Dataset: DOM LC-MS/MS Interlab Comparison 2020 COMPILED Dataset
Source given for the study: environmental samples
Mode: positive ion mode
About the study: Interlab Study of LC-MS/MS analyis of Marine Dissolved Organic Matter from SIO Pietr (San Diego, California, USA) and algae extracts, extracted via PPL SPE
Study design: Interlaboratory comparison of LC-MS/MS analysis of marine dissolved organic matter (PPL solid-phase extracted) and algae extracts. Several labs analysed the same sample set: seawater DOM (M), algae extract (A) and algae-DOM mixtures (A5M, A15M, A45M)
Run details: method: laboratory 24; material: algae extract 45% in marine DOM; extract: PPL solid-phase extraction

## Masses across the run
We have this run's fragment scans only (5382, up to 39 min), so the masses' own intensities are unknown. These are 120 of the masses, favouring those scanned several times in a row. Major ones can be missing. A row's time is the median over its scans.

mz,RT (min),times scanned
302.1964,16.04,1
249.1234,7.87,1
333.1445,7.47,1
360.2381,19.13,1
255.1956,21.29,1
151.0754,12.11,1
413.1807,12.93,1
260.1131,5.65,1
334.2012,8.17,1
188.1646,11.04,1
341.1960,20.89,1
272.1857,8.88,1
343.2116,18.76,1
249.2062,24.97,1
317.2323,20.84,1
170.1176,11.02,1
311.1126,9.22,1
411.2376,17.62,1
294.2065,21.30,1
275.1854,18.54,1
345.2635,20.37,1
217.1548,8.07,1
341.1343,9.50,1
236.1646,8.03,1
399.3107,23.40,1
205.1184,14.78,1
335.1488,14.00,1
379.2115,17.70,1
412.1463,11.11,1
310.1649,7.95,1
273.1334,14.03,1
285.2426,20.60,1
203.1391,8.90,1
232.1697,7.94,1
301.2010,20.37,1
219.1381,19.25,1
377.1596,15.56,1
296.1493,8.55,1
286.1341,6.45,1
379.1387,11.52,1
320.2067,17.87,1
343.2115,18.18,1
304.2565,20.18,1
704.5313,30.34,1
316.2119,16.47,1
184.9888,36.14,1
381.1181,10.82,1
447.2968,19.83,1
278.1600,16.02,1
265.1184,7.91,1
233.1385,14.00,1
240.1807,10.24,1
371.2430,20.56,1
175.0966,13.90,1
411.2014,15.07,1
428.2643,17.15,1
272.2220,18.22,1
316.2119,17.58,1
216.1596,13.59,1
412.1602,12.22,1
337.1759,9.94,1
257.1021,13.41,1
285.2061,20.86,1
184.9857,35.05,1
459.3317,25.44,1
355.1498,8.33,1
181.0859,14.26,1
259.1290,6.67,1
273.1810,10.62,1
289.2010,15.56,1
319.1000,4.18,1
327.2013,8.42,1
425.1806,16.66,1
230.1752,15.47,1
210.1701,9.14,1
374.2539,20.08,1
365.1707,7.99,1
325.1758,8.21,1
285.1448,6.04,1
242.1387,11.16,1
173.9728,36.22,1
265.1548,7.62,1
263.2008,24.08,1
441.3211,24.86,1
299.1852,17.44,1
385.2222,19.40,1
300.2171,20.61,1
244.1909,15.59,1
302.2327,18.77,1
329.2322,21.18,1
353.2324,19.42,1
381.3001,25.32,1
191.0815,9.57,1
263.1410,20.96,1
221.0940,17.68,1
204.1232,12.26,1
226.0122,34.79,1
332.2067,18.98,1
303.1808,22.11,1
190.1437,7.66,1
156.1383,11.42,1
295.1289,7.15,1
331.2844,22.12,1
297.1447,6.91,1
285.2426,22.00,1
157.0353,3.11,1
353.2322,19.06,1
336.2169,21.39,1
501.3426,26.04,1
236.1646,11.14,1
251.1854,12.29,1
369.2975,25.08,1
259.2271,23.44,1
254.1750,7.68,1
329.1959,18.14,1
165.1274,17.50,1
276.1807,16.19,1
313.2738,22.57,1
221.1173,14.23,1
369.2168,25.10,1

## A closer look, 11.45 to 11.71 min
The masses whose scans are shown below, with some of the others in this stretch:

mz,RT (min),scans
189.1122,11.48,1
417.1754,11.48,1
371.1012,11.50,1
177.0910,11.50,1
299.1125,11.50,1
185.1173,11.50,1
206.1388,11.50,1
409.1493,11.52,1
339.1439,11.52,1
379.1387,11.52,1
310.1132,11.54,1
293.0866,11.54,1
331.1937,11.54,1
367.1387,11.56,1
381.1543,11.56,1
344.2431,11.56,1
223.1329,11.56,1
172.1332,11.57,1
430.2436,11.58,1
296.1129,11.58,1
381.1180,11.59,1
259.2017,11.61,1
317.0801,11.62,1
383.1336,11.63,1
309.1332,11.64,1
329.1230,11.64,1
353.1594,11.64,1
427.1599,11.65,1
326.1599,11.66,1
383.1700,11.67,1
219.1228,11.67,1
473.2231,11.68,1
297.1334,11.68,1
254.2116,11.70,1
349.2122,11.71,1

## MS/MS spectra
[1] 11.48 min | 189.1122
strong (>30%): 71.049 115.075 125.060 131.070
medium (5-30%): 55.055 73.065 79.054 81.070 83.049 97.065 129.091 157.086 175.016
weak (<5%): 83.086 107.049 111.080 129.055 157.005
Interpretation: C9H17O4+; most likely C9H16O4 as [M+H]+. No structure assigned. Estimated probability 0.85.
Peak assignments:
  157.086 C8H13O3+ (loss of CH4O)
  131.070 C6H11O3+ (loss of C3H6O)
  129.091 C7H13O2+ (loss of C2H4O2)
  129.055 C6H9O3+ (loss of C3H8O)
  125.060 C7H9O2+
  115.075 C6H11O2+ (loss of C3H6O2)
  111.080 C7H11O+ (loss of C2H6O3)
  107.049 C7H7O+
  97.065 C6H9O+ (loss of C3H8O3)
  83.086 C6H11+ (loss of C3H6O4)
  83.049 C5H7O+ (loss of C4H10O3)
  81.070 C6H9+ (loss of C3H8O4)
  79.054 C6H7+
  73.065 C4H9O+ (loss of C5H8O3)
  71.049 C4H7O+ (loss of C5H10O3)
  55.055 C4H7+ (loss of C5H10O4)

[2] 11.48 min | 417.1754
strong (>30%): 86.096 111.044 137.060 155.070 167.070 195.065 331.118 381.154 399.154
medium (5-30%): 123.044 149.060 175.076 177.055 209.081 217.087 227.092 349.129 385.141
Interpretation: Mass differences fit 2 H2O to 381.154. Small ions: 167.070 C9H11O3+, 155.070 C8H11O3+, 123.044 C7H7O2+, 111.044 C6H7O2+, 86.096 C5H12N+. Commonly read as 86.096 (leucine or isoleucine immonium), though other structures fit. No formula scored well. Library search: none.

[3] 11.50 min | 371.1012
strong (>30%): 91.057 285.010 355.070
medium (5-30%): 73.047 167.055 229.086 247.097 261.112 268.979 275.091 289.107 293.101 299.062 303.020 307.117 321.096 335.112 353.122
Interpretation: Likely siloxane background ion. Estimated probability 0.54.

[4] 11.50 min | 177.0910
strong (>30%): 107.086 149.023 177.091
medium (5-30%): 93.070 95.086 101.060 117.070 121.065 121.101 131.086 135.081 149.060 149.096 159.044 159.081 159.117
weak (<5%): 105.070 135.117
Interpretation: Ion formula C11H13O2+; adduct and structure open. Estimated probability 0.90.
Peak assignments:
  177.091 C11H13O2+ precursor
  159.081 C11H11O+ (loss of H2O)
  149.096 C10H13O+ (loss of CO)
  149.060 C9H9O2+ (loss of C2H4)
  135.081 C9H11O+ (loss of C2H2O)
  131.086 C10H11+ (loss of CH2O2)
  121.101 C9H13+ (loss of C2O2)
  121.065 C8H9O+ (loss of C3H4O)
  117.070 C9H9+ (loss of C2H4O2)
  107.086 C8H11+ (loss of C3H2O2)
  105.070 C8H9+ (loss of C3H4O2)
  101.060 C5H9O2+ (loss of C6H4)
  95.086 C7H11+ (loss of C4H2O2)
  93.070 C7H9+ (loss of C4H4O2)

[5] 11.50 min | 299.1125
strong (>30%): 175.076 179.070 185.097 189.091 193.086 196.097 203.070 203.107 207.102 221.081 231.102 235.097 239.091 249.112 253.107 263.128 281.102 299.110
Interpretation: C14H19O7+; most likely C14H18O7 as [M+H]+. No structure assigned. Estimated probability 0.84.
Peak assignments:
  299.110 C14H19O7+ precursor
  281.102 C14H17O6+ (loss of H2O)
  253.107 C13H17O5+ (loss of CH2O2)
  239.091 C12H15O5+ (loss of C2H4O2)
  235.097 C13H15O4+ (loss of CH2O2 + H2O)
  221.081 C12H13O4+ (loss of C2H6O3)
  207.102 C12H15O3+ (loss of C2H4O4)
  203.107 C13H15O2+ (loss of CH4O5)
  203.070 C12H11O3+
  193.086 C11H13O3+ (loss of C3H6O4)
  189.091 C12H13O2+ (loss of C2H6O5)
  185.097 C13H13O+
  179.070 C10H11O3+ (loss of C4H8O4)
  175.076 C11H11O2+ (loss of C3H8O5)

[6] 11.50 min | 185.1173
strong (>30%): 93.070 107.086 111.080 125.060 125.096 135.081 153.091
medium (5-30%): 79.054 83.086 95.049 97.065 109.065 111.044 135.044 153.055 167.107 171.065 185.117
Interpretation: A weak lead: FA 9:2;O methyl ester, C10H16O3, [M+H]+. Estimated probability 0.54.
Peak assignments:
  185.117 C10H17O3+ precursor
  167.107 C10H15O2+ (loss of H2O)
  153.091 C9H13O2+ (loss of CH4O)
  135.081 C9H11O+
  125.096 C8H13O+ (loss of C2H4O2)
  125.060 C7H9O2+ (loss of C3H8O)
  111.080 C7H11O+ (loss of C3H6O2)
  111.044 C6H7O2+ (loss of C4H10O)
  109.065 C7H9O+ (loss of C3H8O2)
  107.086 C8H11+ (loss of C2H6O3)
  97.065 C6H9O+ (loss of C4H8O2)
  95.049 C6H7O+ (loss of C4H10O2)
  93.070 C7H9+ (loss of C3H8O3)
  83.086 C6H11+ (loss of C4H6O3)
  79.054 C6H7+ (loss of C4H10O3)

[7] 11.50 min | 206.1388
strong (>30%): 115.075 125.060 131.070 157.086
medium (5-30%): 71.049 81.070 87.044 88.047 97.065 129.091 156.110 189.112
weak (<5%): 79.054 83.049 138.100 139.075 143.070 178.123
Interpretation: C9H20NO4+; most likely C9H16O4 as [M+NH4]+. No structure assigned. Estimated probability 0.99.
Peak assignments:
  189.112 C9H17O4+ (loss of NH3)
  157.086 C8H13O3+
  143.070 C7H11O3+
  139.075 C8H11O2+
  131.070 C6H11O3+ (loss of C3H9NO)
  129.091 C7H13O2+ (loss of C2H7NO2)
  125.060 C7H9O2+
  115.075 C6H11O2+ (loss of C3H9NO2)
  97.065 C6H9O+
  87.044 C4H7O2+ (loss of C5H13NO2)
  83.049 C5H7O+
  81.070 C6H9+
  79.054 C6H7+
  71.049 C4H7O+ (loss of C5H13NO3)

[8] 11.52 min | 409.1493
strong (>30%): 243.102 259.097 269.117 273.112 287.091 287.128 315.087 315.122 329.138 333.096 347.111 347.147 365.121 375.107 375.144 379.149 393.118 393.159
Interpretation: C20H25O9+; most likely C20H24O9 as [M+H]+. No structure assigned. Estimated probability 0.78.
Peak assignments:
  393.118 C19H21O9+ (loss of CH4)
  375.107 C19H19O8+
  329.138 C19H21O5+ (loss of CH4O4)
  315.087 C17H15O6+
  287.128 C17H19O4+ (loss of C3H6O5)
  287.091 C16H15O5+ (loss of C4H10O4)
  273.112 C16H17O4+ (loss of C4H8O5)
  269.117 C17H17O3+ (loss of C3H8O6)
  259.097 C15H15O4+ (loss of C5H10O5)
  243.102 C15H15O3+ (loss of C5H10O6)

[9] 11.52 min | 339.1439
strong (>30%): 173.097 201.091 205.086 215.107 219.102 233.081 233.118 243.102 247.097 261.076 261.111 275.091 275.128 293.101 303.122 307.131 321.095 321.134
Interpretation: C17H23O7+; most likely C17H22O7 as [M+H]+. No structure assigned. Estimated probability 0.96.
Peak assignments:
  321.134 C17H21O6+ (loss of H2O)
  303.122 C17H19O5+ (loss of 2 H2O)
  275.128 C16H19O4+ (loss of CH2O2 + H2O)
  261.076 C14H13O5+
  247.097 C14H15O4+ (loss of C3H8O3)
  243.102 C15H15O3+
  233.118 C14H17O3+ (loss of C3H6O4)
  233.081 C13H13O4+ (loss of C4H10O3)
  219.102 C13H15O3+ (loss of C4H8O4)
  215.107 C14H15O2+ (loss of C3H8O5)
  205.086 C12H13O3+ (loss of C5H10O4)
  201.091 C13H13O2+ (loss of C4H10O5)
  173.097 C12H13O+ (loss of C5H10O6)

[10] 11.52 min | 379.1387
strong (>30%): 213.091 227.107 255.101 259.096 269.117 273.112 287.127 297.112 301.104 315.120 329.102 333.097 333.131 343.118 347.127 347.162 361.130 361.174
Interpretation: C19H23O8+; most likely C19H22O8 as [M+H]+. No structure assigned. Estimated probability 0.87.
Peak assignments:
  343.118 C19H19O6+ (loss of 2 H2O)
  333.097 C17H17O7+ (loss of C2H6O)
  329.102 C18H17O6+
  297.112 C18H17O4+
  273.112 C16H17O4+ (loss of C3H6O4)
  269.117 C17H17O3+ (loss of C2H6O5)
  259.096 C15H15O4+ (loss of C4H8O4)
  255.101 C16H15O3+ (loss of C3H8O5)
  227.107 C15H15O2+ (loss of C4H8O6)
  213.091 C14H13O2+ (loss of C5H10O6)

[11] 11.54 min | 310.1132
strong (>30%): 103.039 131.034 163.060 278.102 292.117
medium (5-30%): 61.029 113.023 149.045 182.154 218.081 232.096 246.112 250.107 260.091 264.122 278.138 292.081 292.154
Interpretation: C11H20NO9+; most likely C11H16O9 as [M+NH4]+. No structure assigned. Estimated probability 0.72.
Peak assignments:
  163.060 C6H11O5+ (loss of C5H9NO4)
  149.045 C5H9O5+ (loss of C6H11NO4)
  131.034 C5H7O4+ (loss of C6H13NO5)
  113.023 C5H5O3+ (loss of C6H15NO6)
  103.039 C4H7O3+
  61.029 C2H5O2+

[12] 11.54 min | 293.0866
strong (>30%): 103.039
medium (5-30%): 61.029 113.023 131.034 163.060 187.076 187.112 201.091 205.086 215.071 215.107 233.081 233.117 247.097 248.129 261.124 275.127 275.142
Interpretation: Comes out with scan 11, and together they fit one molecule, C11H16O9, as [M+NH4]+ there and [M+H]+ here. That would make the ion C11H17O9+.

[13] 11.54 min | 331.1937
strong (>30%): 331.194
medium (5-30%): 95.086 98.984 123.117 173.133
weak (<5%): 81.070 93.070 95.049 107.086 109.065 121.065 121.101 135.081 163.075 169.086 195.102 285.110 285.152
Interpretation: Mass differences fit C2H6O to 285.152. Small ions: 173.133 C13H17+, 123.117 C9H15+, 121.101 C9H13+, 121.065 C8H9O+, 109.065 C7H9O+, 107.086 C8H11+, 95.086 C7H11+, 95.049 C6H7O+, 93.070 C7H9+, 81.070 C6H9+. No formula scored well. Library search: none.

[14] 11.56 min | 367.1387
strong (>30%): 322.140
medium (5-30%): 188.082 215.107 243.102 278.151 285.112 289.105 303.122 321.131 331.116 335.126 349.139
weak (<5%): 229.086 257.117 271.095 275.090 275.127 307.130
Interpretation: C18H23O8+; most likely C18H22O8 as [M+H]+. No structure assigned.

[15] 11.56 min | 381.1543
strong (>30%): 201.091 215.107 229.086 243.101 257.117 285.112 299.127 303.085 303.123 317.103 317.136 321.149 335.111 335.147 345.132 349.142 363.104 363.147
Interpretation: C19H25O8+; most likely C19H24O8 as [M+H]+. No structure assigned. Estimated probability 0.94.
Peak assignments:
  317.103 C17H17O6+
  303.123 C17H19O5+ (loss of C2H6O3)
  299.127 C18H19O4+
  285.112 C17H17O4+
  257.117 C16H17O3+ (loss of C3H8O5)
  243.101 C15H15O3+ (loss of C4H10O5)
  229.086 C14H13O3+ (loss of C5H12O5)
  215.107 C14H15O2+ (loss of C5H10O6)
  201.091 C13H13O2+ (loss of C6H12O6)

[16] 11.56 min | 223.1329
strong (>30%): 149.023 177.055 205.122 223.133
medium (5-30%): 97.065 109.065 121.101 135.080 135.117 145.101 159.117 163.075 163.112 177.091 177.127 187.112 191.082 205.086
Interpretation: C13H19O3+; most likely C13H18O3 as [M+H]+. No structure assigned. Estimated probability 0.78.
Peak assignments:
  223.133 C13H19O3+ precursor
  205.122 C13H17O2+ (loss of H2O)
  187.112 C13H15O+ (loss of 2 H2O)
  177.127 C12H17O+ (loss of CH2O2)
  177.091 C11H13O2+ (loss of C2H6O)
  163.112 C11H15O+ (loss of C2H4O2)
  163.075 C10H11O2+ (loss of C3H8O)
  159.117 C12H15+ (loss of CH2O2 + H2O)
  145.101 C11H13+ (loss of C2H6O3)
  135.117 C10H15+ (loss of C3H4O3)
  135.080 C9H11O+ (loss of C4H8O2)
  121.101 C9H13+ (loss of C4H6O3)
  109.065 C7H9O+ (loss of C6H10O2)
  97.065 C6H9O+ (loss of C7H10O2)

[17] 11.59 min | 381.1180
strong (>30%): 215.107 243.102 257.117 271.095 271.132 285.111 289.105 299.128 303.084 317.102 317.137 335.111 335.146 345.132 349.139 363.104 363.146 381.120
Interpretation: Ion formula probably C18H21O9+.

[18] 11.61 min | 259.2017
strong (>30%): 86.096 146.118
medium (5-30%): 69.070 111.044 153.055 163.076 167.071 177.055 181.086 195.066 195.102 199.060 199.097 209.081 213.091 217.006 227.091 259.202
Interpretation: Ion formula probably C13H27N2O3+. The call may need more than this one scan. Estimated probability 0.83.
Possible structures for C13H26N2O3 [M+H]+ (probability):
  7-(6-aminohexylamino)-7-oxoheptanoic acid, NCCCCCCNC(=O)CCCCCC(=O)O, p=0.19
  not listed, p=0.81
Peak assignments:
  259.202 C13H27N2O3+ precursor
  146.118 C7H16NO2+ (loss of C6H11NO)
  111.044 C6H7O2+
  86.096 C5H12N+ (loss of C8H15NO3)
  69.070 C5H9+ (loss of C8H18N2O3)

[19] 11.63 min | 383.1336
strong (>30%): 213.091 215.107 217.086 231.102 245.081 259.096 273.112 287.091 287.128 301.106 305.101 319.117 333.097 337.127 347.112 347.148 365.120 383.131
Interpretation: C18H23O9+; most likely C18H22O9 as [M+H]+. No structure assigned. Estimated probability 0.88.
Peak assignments:
  383.131 C18H23O9+ precursor
  347.112 C18H19O7+ (loss of 2 H2O)
  333.097 C17H17O7+
  319.117 C17H19O6+ (loss of CH2O2 + H2O)
  287.128 C17H19O4+ (loss of CH4O5)
  287.091 C16H15O5+
  273.112 C16H17O4+ (loss of C2H6O5)
  259.096 C15H15O4+ (loss of C3H8O5)
  245.081 C14H13O4+ (loss of C4H10O5)
  231.102 C14H15O3+ (loss of C4H8O6)
  217.086 C13H13O3+ (loss of C5H10O6)
  215.107 C14H15O2+ (loss of C4H8O7)
  213.091 C14H13O2+ (loss of C4H10O7)

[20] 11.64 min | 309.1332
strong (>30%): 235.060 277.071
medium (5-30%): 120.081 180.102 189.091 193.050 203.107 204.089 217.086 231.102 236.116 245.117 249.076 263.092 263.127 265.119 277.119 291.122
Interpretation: Mass differences fit H2O to 291.122, CH2O2 to 263.127, C2H6O to 263.092, CH2O2 + H2O to 245.117. Small ions: 120.081 C8H10N+. No formula scored well. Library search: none.

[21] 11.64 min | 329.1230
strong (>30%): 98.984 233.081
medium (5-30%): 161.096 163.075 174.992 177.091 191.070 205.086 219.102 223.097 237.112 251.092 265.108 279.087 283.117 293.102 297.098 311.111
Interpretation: C15H21O8+; most likely C15H20O8 as [M+H]+. No structure assigned. Estimated probability 0.94.
Peak assignments:
  297.098 C14H17O7+ (loss of CH4O)
  293.102 C15H17O6+ (loss of 2 H2O)
  283.117 C14H19O6+ (loss of CH2O2)
  279.087 C14H15O6+
  265.108 C14H17O5+ (loss of CH2O2 + H2O)
  251.092 C13H15O5+ (loss of C2H6O3)
  237.112 C13H17O4+ (loss of C2H4O4)
  233.081 C13H13O4+
  223.097 C12H15O4+ (loss of C3H6O4)
  219.102 C13H15O3+ (loss of C2H6O5)
  205.086 C12H13O3+ (loss of C3H8O5)
  191.070 C11H11O3+ (loss of C4H10O5)
  177.091 C11H13O2+ (loss of C4H8O6)
  163.075 C10H11O2+ (loss of C5H10O6)
  161.096 C11H13O+ (loss of C4H8O7)

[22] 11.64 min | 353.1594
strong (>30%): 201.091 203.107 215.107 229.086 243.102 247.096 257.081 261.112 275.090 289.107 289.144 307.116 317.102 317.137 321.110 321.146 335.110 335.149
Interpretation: C18H25O7+; most likely C18H24O7 as [M+H]+. No structure assigned. Estimated probability 0.96.
Peak assignments:
  335.149 C18H23O6+ (loss of H2O)
  289.144 C17H21O4+ (loss of CH2O2 + H2O)
  289.107 C16H17O5+
  261.112 C15H17O4+ (loss of C3H8O3)
  257.081 C15H13O4+
  247.096 C14H15O4+ (loss of C4H10O3)
  243.102 C15H15O3+
  215.107 C14H15O2+ (loss of C4H10O5)
  203.107 C13H15O2+ (loss of C5H10O5)
  201.091 C13H13O2+ (loss of C5H12O5)

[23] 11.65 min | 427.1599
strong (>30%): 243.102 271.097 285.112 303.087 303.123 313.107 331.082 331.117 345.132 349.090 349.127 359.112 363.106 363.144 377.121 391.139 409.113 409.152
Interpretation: C20H27O10+; most likely C20H26O10 as [M+H]+. No structure assigned.

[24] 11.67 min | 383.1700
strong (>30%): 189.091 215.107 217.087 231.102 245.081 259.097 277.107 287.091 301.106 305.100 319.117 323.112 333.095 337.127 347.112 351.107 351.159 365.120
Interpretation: C19H27O8+; most likely C19H26O8 as [M+H]+. No structure assigned.

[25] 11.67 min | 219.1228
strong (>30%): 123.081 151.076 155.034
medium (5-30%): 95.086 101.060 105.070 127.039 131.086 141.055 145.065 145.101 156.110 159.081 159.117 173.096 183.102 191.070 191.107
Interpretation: C10H19O5+; most likely C10H18O5 as [M+H]+. No structure assigned.

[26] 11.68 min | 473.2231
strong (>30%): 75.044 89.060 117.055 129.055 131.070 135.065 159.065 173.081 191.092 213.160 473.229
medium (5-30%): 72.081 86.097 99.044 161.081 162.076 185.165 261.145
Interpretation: Small ions: 173.081 C8H13O4+, 162.076 C6H12NO4+, 161.081 C7H13O4+, 159.065 C7H11O4+, 135.065 C5H11O4+, 131.070 C6H11O3+, 129.055 C6H9O3+, 117.055 C5H9O3+, 99.044 C5H7O2+, 89.060 C4H9O2+, 86.097 C5H12N+, 75.044 C3H7O2+, 72.081 C4H10N+. Commonly read as 89.060 (polyethylene glycol unit), 86.097 (leucine or isoleucine immonium), though other structures fit. No formula scored well. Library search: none.

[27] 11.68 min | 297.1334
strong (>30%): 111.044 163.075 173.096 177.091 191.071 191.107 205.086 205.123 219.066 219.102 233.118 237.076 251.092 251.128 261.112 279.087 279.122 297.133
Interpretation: C15H21O6+; most likely C15H20O6 as [M+H]+. No structure assigned. Estimated probability 0.93.
Peak assignments:
  297.133 C15H21O6+ precursor
  261.112 C15H17O4+ (loss of 2 H2O)
  251.128 C14H19O4+ (loss of CH2O2)
  251.092 C13H15O5+ (loss of C2H6O)
  237.076 C12H13O5+ (loss of C3H8O)
  233.118 C14H17O3+ (loss of CH2O2 + H2O)
  219.102 C13H15O3+ (loss of C2H6O3)
  219.066 C12H11O4+
  205.123 C13H17O2+ (loss of C2H4O4)
  205.086 C12H13O3+ (loss of C3H8O3)
  191.107 C12H15O2+ (loss of C3H6O4)
  191.071 C11H11O3+ (loss of C4H10O3)
  177.091 C11H13O2+ (loss of C4H8O4)
  173.096 C12H13O+ (loss of C3H8O5)
  163.075 C10H11O2+ (loss of C5H10O4)
  111.044 C6H7O2+ (loss of C9H14O4)

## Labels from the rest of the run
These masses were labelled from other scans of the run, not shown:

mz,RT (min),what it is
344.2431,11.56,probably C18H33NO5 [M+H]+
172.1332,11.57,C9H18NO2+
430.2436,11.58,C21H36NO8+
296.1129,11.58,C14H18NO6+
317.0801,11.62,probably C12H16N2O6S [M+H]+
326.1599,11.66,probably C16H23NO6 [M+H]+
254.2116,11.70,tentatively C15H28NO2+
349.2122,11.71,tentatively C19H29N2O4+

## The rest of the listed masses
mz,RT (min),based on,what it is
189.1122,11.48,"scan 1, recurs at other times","probably C9H16O4 [M+H]+ (perhaps background, or a peak's tail)"
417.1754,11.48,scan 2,unlabelled
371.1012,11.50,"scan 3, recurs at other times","probably a siloxane background ion (perhaps background, or a peak's tail)"
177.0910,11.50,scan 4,C11H13O2+
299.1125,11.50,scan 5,probably C14H18O7 [M+H]+
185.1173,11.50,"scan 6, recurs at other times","tentatively FA 9:2;O methyl ester, C10H16O3 [M+H]+ (perhaps background, or a peak's tail)"
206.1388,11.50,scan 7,probably C9H16O4 [M+NH4]+
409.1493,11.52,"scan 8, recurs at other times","probably C20H24O9 [M+H]+ (perhaps background, or a peak's tail)"
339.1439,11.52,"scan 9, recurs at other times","probably C17H22O7 [M+H]+ (perhaps background, or a peak's tail)"
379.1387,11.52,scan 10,probably C19H22O8 [M+H]+
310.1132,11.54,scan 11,probably C11H16O9 [M+NH4]+
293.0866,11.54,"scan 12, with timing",probably [M+H]+ of the molecule that gives 310.1132 (C11H16O9)
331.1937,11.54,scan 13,unlabelled
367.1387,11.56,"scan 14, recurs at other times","probably C18H22O8 [M+H]+ (perhaps background, or a peak's tail)"
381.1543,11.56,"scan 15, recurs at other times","probably C19H24O8 [M+H]+ (perhaps background, or a peak's tail)"
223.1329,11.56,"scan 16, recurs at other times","probably C13H18O3 [M+H]+ (perhaps background, or a peak's tail)"
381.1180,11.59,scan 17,tentatively C18H21O9+
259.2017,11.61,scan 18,tentatively C13H27N2O3+
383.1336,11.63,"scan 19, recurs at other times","probably C18H22O9 [M+H]+ (perhaps background, or a peak's tail)"
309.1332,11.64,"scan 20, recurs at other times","unlabelled (perhaps background, or a peak's tail)"
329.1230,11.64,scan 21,probably C15H20O8 [M+H]+
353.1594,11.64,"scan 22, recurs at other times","probably C18H24O7 [M+H]+ (perhaps background, or a peak's tail)"
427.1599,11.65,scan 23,probably C20H26O10 [M+H]+
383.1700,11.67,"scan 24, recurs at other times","probably C19H26O8 [M+H]+ (perhaps background, or a peak's tail)"
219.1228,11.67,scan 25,probably C10H18O5 [M+H]+
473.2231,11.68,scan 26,unlabelled
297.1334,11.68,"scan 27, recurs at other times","probably C15H20O6 [M+H]+ (perhaps background, or a peak's tail)"

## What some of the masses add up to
- At 11.54 min, 2 masses probably come from one molecule, C11H16O9: 310.1132 [M+NH4]+ and 293.0866 [M+H]+.